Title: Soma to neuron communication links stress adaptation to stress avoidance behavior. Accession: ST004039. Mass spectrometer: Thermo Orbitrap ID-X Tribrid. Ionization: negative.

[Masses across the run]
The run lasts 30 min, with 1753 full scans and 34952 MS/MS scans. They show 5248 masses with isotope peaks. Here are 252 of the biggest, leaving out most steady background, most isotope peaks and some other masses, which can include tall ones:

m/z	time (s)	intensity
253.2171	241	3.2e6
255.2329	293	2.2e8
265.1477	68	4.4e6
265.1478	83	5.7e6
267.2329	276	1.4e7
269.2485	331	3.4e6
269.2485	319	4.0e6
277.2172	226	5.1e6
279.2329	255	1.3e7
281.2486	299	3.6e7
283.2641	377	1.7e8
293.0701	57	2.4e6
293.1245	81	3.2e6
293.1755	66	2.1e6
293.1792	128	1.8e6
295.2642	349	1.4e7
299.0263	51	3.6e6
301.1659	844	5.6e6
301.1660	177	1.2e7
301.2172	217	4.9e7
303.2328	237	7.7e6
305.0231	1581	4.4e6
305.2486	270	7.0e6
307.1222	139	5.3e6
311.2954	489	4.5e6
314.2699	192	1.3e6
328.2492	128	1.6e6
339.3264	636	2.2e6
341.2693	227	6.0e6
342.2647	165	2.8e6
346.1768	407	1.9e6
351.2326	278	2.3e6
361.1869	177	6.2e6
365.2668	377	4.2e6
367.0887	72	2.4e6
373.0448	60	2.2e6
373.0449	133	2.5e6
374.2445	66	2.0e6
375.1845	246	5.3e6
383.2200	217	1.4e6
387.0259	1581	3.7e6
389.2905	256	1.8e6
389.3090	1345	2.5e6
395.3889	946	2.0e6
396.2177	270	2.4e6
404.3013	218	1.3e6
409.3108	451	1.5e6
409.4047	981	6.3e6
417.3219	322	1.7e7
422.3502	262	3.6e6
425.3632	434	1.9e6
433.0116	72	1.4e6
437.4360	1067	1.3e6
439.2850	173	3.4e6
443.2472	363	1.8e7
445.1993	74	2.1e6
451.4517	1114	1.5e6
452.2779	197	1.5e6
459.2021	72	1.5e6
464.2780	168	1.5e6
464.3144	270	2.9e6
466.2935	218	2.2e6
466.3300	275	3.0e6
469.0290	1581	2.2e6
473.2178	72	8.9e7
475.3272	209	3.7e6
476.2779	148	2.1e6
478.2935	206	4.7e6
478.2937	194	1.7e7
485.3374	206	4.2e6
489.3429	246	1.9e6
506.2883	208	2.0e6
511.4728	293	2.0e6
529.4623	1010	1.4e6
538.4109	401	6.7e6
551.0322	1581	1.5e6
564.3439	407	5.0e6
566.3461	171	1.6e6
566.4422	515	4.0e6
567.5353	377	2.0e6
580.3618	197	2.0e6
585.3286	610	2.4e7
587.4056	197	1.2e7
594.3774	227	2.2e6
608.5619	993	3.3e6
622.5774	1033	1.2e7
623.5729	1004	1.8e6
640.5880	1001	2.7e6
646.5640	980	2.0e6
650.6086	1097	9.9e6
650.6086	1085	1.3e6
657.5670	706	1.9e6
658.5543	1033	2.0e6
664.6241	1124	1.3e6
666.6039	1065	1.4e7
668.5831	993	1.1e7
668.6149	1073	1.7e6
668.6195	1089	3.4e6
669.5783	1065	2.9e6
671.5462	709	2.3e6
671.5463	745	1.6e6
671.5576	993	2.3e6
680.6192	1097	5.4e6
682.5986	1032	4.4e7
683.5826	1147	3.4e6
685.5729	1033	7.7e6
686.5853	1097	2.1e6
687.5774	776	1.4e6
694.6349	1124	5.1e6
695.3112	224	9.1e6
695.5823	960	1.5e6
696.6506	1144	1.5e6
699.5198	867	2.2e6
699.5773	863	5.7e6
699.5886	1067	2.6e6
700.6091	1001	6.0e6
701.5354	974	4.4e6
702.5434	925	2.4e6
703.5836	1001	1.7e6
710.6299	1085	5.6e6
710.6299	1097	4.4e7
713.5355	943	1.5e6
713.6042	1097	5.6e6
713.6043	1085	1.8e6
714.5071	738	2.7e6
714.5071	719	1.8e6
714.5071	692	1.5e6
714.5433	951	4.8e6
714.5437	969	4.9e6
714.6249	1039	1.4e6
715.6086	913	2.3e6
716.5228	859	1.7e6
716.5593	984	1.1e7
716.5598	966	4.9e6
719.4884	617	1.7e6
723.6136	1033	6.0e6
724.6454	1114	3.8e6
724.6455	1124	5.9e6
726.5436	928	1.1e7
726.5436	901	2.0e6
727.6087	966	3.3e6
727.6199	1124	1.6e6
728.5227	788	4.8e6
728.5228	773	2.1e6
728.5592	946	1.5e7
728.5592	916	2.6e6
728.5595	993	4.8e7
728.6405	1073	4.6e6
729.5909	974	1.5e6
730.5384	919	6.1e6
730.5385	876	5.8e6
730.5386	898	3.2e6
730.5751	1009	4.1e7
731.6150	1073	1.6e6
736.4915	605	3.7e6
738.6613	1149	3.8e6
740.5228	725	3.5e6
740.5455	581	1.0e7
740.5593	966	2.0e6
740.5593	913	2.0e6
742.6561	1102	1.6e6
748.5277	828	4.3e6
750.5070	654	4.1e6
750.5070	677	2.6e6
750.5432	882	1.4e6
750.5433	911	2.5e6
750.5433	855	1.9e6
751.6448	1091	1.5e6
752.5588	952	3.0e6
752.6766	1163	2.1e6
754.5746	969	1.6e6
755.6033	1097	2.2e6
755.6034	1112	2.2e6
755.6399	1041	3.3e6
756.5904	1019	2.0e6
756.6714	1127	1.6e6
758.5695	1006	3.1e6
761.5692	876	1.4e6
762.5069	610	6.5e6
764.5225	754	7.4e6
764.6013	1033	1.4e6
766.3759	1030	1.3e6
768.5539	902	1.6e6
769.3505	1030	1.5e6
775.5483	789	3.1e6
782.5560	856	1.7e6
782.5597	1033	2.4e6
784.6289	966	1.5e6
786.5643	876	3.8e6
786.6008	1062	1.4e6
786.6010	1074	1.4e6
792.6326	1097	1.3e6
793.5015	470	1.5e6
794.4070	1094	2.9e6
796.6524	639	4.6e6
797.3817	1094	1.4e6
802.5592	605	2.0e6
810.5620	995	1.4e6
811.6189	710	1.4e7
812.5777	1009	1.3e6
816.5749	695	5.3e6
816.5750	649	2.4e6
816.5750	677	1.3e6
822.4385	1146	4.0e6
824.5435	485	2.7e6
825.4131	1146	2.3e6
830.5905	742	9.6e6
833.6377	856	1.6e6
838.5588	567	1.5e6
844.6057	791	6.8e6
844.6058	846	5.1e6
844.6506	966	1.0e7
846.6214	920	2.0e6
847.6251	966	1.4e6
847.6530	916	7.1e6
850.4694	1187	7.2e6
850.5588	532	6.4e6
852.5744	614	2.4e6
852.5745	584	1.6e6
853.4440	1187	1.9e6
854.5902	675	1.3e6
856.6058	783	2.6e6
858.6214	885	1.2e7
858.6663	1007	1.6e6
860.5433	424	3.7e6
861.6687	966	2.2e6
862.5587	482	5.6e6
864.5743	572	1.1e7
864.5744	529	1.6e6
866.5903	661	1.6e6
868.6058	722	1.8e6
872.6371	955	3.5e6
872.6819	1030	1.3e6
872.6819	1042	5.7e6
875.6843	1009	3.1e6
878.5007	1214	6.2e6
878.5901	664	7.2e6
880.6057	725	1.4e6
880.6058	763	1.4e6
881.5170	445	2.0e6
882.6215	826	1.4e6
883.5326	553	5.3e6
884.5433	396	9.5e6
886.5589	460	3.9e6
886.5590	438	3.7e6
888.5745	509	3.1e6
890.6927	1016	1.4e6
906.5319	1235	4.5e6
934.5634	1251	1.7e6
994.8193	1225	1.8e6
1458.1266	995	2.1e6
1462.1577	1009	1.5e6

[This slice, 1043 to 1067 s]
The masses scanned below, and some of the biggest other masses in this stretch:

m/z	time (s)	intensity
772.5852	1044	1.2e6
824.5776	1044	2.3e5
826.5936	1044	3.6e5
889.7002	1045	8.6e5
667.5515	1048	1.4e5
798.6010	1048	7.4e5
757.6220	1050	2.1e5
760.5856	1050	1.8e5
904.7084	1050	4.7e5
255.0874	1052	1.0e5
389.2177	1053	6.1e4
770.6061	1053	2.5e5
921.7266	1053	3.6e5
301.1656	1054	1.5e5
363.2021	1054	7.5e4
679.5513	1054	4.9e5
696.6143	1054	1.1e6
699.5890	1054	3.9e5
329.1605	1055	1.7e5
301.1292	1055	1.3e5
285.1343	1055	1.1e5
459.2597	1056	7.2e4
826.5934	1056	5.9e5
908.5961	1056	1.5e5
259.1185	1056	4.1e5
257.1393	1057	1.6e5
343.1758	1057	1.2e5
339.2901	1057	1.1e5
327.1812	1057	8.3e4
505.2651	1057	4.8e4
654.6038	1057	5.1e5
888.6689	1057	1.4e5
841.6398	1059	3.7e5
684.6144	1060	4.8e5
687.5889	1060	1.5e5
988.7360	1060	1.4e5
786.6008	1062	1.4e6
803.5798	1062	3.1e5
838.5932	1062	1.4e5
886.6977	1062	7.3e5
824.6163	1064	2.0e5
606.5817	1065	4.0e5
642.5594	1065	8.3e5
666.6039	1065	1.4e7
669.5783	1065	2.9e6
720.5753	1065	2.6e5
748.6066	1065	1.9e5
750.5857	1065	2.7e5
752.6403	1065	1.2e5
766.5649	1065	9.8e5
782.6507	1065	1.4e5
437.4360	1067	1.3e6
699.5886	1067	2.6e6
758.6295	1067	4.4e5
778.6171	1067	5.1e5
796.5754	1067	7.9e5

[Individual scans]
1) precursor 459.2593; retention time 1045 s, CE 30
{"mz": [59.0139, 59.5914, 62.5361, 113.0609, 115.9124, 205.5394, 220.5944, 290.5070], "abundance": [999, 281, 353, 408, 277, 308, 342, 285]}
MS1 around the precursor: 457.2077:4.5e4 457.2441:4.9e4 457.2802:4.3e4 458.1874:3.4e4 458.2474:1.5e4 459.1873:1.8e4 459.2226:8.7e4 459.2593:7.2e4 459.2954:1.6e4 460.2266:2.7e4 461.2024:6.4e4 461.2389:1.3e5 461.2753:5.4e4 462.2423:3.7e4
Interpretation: Tentative composition C23H39O9-. Much of the strong signal is not assigned to this ion. The spectrum may be mixed.

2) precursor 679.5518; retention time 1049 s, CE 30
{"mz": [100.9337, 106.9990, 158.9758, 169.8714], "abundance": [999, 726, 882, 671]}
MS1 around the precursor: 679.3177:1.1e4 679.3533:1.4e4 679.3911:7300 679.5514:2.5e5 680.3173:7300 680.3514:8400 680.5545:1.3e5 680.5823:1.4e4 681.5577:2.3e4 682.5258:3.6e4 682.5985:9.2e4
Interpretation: Reads as inorganic or metal-containing ion. Confidence 0.65.

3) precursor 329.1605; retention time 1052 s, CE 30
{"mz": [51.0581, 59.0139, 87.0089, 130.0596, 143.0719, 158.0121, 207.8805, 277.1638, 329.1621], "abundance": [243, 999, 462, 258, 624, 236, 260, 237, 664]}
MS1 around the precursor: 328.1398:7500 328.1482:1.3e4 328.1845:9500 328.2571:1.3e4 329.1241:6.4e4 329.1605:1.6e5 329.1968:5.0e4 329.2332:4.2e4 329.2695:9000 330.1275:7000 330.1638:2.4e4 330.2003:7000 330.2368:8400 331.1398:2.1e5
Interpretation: Tentative composition C16H25O7-. This scan alone may not settle the call. Confidence 0.85. The spectrum may be mixed.
Peak assignments: 329.1621: precursor; 143.0719: C7H11O3- (loss of C9H14O4); 87.0089: C3H3O3-; 59.0139: C2H3O2-

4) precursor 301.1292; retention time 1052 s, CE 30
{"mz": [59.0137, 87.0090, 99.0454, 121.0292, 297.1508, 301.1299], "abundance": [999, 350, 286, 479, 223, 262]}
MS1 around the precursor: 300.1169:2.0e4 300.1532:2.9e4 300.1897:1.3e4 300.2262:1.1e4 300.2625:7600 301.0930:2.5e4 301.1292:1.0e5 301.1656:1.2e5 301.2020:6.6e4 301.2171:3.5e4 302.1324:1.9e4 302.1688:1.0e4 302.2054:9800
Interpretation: Tentative composition C14H21O7-. Confidence 0.87. The spectrum may be mixed.
Peak assignments: 301.1299: precursor; 121.0292: C7H5O2- (loss of C7H16O5); 99.0454: C5H7O2-; 87.0090: C3H3O3-; 59.0137: C2H3O2-

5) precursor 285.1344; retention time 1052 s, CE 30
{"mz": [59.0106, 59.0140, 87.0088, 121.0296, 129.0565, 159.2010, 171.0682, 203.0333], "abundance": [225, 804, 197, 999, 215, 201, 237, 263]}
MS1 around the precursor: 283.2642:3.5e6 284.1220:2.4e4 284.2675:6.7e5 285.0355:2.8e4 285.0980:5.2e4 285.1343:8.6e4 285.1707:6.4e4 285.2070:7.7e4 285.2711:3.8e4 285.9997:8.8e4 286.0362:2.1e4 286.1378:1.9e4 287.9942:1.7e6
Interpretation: The ion is C14H21O6-. This scan alone may not settle the call. Confidence 0.97. The spectrum may be mixed.
Peak assignments: 129.0565: C6H9O3- (loss of C8H12O3); 121.0296: C7H5O2- (loss of C7H16O4); 87.0088: C3H3O3- (loss of C11H18O3); 59.0140: C2H3O2-

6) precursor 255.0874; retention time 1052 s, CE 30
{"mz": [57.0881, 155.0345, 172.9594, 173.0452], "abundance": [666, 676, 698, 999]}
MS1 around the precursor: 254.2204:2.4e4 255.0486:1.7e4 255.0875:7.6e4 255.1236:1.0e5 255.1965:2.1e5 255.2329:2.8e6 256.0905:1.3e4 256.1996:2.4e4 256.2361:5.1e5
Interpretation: Tentative composition C12H15O6-. This scan alone may not settle the call. Confidence 0.88. The spectrum may be mixed.
Peak assignments: 173.0452: C7H9O5- (loss of C5H6O); 155.0345: C7H7O4- (loss of C5H8O2)

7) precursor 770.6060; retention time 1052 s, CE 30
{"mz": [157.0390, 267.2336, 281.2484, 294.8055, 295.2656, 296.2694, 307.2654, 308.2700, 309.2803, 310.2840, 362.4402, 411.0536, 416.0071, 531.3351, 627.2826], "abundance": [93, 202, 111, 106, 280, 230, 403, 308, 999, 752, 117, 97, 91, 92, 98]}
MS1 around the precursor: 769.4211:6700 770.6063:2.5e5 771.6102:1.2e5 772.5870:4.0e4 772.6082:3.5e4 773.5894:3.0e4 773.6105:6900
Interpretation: Ion C44H85NO7P-, likely [M-H]- of C44H86NO7P; structure open.

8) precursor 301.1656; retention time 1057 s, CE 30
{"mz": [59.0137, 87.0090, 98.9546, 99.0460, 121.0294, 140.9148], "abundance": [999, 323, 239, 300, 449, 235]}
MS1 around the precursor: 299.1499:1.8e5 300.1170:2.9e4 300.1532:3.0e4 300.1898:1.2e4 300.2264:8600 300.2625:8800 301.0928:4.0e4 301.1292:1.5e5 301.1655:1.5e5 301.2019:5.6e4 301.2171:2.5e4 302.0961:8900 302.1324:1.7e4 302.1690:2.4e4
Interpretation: The ion is C15H25O6-. Confidence 0.99.
Peak assignments: 121.0294: C7H5O2-; 99.0460: C5H7O2-; 87.0090: C3H3O3-; 59.0137: C2H3O2-

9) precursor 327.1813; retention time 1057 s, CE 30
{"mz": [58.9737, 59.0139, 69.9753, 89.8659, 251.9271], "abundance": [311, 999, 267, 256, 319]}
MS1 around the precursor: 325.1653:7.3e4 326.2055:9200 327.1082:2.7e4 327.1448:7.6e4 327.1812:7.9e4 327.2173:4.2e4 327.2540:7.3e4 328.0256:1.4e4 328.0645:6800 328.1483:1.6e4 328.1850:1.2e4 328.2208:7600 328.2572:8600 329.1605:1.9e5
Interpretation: Tentative composition C17H27O6-. This scan alone may not settle the call. The spectrum may be mixed.

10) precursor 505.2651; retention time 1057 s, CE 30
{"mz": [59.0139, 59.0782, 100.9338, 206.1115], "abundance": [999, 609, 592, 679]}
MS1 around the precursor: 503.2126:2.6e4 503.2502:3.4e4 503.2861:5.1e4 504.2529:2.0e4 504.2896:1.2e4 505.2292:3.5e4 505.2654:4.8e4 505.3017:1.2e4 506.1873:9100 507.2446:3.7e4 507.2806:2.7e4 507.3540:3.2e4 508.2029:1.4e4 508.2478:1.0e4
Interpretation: Tentative composition C24H41O11-. Another ion of the same compound would help confirm this.

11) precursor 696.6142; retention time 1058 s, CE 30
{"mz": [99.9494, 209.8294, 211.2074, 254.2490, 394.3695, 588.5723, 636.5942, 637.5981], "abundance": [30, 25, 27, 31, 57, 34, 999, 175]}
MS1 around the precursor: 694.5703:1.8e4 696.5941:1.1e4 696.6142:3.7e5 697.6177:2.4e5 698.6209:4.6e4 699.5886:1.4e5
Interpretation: The ion is C42H82NO6-. Confidence 1.00.
Peak assignments: 636.5942: C40H78NO4- (loss of C2H4O2); 394.3695: C25H48NO2-

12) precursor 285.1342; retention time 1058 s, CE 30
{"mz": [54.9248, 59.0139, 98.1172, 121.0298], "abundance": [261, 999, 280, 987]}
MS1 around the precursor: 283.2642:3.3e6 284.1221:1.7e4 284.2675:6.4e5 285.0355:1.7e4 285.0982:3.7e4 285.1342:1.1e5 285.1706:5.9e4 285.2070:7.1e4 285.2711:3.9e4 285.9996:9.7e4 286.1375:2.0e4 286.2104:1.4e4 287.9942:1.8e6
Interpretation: The ion is C14H21O6-. Confidence 0.90.
Peak assignments: 121.0298: C7H5O2- (loss of C7H16O4); 59.0139: C2H3O2-

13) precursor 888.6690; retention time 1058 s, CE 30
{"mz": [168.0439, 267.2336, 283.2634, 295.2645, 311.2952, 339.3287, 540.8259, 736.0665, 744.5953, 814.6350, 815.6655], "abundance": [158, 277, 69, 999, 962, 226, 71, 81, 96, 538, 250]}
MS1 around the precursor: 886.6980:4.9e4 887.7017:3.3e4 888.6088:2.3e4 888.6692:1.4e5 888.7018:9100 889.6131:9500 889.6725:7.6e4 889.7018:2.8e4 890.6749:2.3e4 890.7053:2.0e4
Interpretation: Level 3: PC 19:1_20:0 | C47H92NO8P | [M+CH3COO]-.
Peak assignments: 814.6350: C46H89NO8P- (loss of C3H6O2); 311.2952: C20H39O2-; 295.2645: C19H35O2-; 283.2634: C18H35O2-; 267.2336: C17H31O2-; 168.0439: C4H11NO4P-

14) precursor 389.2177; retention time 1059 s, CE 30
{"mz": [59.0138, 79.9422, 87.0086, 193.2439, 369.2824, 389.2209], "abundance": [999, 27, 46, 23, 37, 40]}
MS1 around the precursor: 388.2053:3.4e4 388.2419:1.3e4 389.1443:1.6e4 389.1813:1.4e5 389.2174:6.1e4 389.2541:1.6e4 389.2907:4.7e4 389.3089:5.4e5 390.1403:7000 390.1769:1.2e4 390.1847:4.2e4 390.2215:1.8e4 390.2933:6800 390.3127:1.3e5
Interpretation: The ion is C19H33O8-. Confidence 0.95.
Peak assignments: 389.2209: precursor; 87.0086: C3H3O3-; 59.0138: C2H3O2-

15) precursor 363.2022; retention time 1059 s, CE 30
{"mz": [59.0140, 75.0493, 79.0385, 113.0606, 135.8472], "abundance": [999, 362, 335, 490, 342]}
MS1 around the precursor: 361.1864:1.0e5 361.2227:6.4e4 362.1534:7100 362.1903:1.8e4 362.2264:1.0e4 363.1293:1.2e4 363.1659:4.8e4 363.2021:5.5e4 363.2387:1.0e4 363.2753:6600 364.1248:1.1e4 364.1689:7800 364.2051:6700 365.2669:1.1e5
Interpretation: The ion is C17H31O8-. This scan alone may not settle the call. Confidence 0.95. The spectrum may be mixed.
Peak assignments: 113.0606: C6H9O2-; 59.0140: C2H3O2-

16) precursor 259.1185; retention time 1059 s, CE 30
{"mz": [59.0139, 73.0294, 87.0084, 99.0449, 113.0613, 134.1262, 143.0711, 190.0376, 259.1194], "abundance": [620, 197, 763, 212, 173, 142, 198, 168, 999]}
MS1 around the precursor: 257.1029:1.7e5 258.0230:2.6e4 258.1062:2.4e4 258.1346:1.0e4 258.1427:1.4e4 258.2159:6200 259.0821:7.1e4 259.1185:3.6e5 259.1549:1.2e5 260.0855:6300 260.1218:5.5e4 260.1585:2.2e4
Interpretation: The ion is C12H19O6-. Confidence 1.00.
Peak assignments: 259.1194: precursor; 143.0711: C7H11O3- (loss of C5H8O3); 113.0613: C6H9O2- (loss of C6H10O4); 99.0449: C5H7O2- (loss of C7H12O4); 87.0084: C3H3O3- (loss of C9H16O3); 73.0294: C3H5O2- (loss of C9H14O4); 59.0139: C2H3O2-

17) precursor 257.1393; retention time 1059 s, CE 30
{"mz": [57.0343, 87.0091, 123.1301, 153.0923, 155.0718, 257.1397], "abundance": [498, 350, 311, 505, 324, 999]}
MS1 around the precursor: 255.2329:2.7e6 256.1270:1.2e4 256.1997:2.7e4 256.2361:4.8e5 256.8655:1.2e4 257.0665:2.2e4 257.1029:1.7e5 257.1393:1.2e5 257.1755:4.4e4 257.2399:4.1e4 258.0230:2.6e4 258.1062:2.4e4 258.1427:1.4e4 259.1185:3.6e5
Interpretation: The ion is C13H21O5-. Confidence 0.97.
Peak assignments: 257.1397: precursor; 155.0718: C8H11O3- (loss of C5H10O2); 153.0923: C9H13O2- (loss of C4H8O3); 87.0091: C3H3O3- (loss of C10H18O2); 57.0343: C3H5O-

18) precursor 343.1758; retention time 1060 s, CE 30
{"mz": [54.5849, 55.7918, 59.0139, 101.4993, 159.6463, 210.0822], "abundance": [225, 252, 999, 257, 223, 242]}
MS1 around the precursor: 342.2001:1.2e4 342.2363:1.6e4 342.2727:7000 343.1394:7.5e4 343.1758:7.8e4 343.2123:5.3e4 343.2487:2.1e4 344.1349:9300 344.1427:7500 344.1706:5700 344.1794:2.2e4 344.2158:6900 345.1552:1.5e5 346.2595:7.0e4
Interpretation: The ion is C17H27O7-. This scan alone may not settle the call. Much of the strong signal is not assigned to this ion. The spectrum may be mixed.

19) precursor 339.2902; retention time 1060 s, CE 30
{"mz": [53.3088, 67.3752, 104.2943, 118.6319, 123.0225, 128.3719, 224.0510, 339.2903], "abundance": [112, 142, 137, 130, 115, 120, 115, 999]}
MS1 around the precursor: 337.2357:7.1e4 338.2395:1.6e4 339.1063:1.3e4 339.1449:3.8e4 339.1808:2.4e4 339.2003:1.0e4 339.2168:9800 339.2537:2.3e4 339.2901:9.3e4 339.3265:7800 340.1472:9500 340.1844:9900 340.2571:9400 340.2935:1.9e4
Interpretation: Tentative composition C21H39O3-. This scan alone may not settle the call. The spectrum may be mixed.

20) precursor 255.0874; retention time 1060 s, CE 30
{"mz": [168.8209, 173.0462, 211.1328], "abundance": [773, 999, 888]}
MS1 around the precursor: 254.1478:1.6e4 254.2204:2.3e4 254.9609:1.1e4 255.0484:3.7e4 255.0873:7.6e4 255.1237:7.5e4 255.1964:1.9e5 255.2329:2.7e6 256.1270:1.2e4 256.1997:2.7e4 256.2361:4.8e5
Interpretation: Tentative composition C12H15O6-. This scan alone may not settle the call. The spectrum may be mixed.

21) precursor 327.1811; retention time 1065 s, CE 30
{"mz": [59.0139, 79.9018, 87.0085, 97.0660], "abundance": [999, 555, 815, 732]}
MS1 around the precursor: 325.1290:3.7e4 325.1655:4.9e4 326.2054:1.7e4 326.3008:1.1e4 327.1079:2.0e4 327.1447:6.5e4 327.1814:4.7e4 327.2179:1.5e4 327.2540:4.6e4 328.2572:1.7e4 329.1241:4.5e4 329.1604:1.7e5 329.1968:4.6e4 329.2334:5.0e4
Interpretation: The ion is C17H27O6-. Confidence 0.91.
Peak assignments: 97.0660: C6H9O-; 87.0085: C3H3O3-; 59.0139: C2H3O2-

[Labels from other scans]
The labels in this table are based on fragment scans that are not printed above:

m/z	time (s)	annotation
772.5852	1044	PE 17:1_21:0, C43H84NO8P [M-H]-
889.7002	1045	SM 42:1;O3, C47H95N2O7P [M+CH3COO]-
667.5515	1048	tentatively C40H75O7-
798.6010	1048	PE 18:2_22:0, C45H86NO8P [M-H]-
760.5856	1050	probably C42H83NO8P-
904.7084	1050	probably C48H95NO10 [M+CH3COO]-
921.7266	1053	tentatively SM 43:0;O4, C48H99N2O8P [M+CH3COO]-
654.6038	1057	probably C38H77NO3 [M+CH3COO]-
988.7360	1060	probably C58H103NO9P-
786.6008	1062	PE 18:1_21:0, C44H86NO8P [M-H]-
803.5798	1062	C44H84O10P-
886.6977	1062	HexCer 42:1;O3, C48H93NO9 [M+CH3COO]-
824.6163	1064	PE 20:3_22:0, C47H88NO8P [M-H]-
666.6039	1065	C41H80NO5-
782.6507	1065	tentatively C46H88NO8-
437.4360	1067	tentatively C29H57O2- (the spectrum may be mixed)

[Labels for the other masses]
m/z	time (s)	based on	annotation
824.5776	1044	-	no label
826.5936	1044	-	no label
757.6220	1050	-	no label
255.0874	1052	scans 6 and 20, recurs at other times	tentatively C12H15O6- (the spectrum may be mixed) (perhaps background, or a peak's tail)
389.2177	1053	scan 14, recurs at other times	C19H33O8- (perhaps background, or a peak's tail)
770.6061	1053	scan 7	probably C44H86NO7P [M-H]-
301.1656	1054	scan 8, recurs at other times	C15H25O6- (perhaps background, or a peak's tail)
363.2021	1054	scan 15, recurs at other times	probably C17H31O8- (the spectrum may be mixed) (perhaps background, or a peak's tail)
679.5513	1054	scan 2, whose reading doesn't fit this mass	no label
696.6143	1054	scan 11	C42H82NO6-
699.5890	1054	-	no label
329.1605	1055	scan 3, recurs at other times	tentatively C16H25O7- (the spectrum may be mixed) (perhaps background, or a peak's tail)
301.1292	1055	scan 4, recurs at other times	tentatively C14H21O7- (the spectrum may be mixed) (perhaps background, or a peak's tail)
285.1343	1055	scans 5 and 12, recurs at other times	probably C14H21O6- (the spectrum may be mixed) (perhaps background, or a peak's tail)
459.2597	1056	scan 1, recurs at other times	tentatively C23H39O9- (the spectrum may be mixed) (perhaps background, or a peak's tail)
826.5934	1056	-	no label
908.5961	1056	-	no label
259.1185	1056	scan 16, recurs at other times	C12H19O6- (perhaps background, or a peak's tail)
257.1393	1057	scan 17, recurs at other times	C13H21O5- (perhaps background, or a peak's tail)
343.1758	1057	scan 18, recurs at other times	probably C17H27O7- (the spectrum may be mixed) (perhaps background, or a peak's tail)
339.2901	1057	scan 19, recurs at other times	tentatively C21H39O3- (the spectrum may be mixed) (perhaps background, or a peak's tail)
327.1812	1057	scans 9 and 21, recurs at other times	tentatively C17H27O6- (the spectrum may be mixed) (perhaps background, or a peak's tail)
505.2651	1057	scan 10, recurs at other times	tentatively C24H41O11- (perhaps background, or a peak's tail)
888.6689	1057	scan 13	PC 19:1_20:0, C47H92NO8P [M+CH3COO]-
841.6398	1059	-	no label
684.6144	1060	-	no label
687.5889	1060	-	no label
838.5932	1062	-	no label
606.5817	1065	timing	probably [M-H]- of the molecule that gives 666.6039 (C39H77NO3)
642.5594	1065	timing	probably [M+Cl]- of the molecule that gives 666.6039 (C39H77NO3)
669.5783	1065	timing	probably [M+NO3]- of the molecule that gives 666.6039 (C39H77NO3)
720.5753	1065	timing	probably [M+CF3COO]- of the molecule that gives 666.6039 (C39H77NO3)
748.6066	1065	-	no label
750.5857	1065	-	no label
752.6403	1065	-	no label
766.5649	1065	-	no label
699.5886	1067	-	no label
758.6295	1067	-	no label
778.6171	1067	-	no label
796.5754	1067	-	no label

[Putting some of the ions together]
- At 1065 s, 5 masses probably come from one molecule, C39H77NO3: 666.6039 [M+CH3COO]-, 606.5817 [M-H]-, 642.5594 [M+Cl]-, 669.5783 [M+NO3]- and 720.5753 [M+CF3COO]-.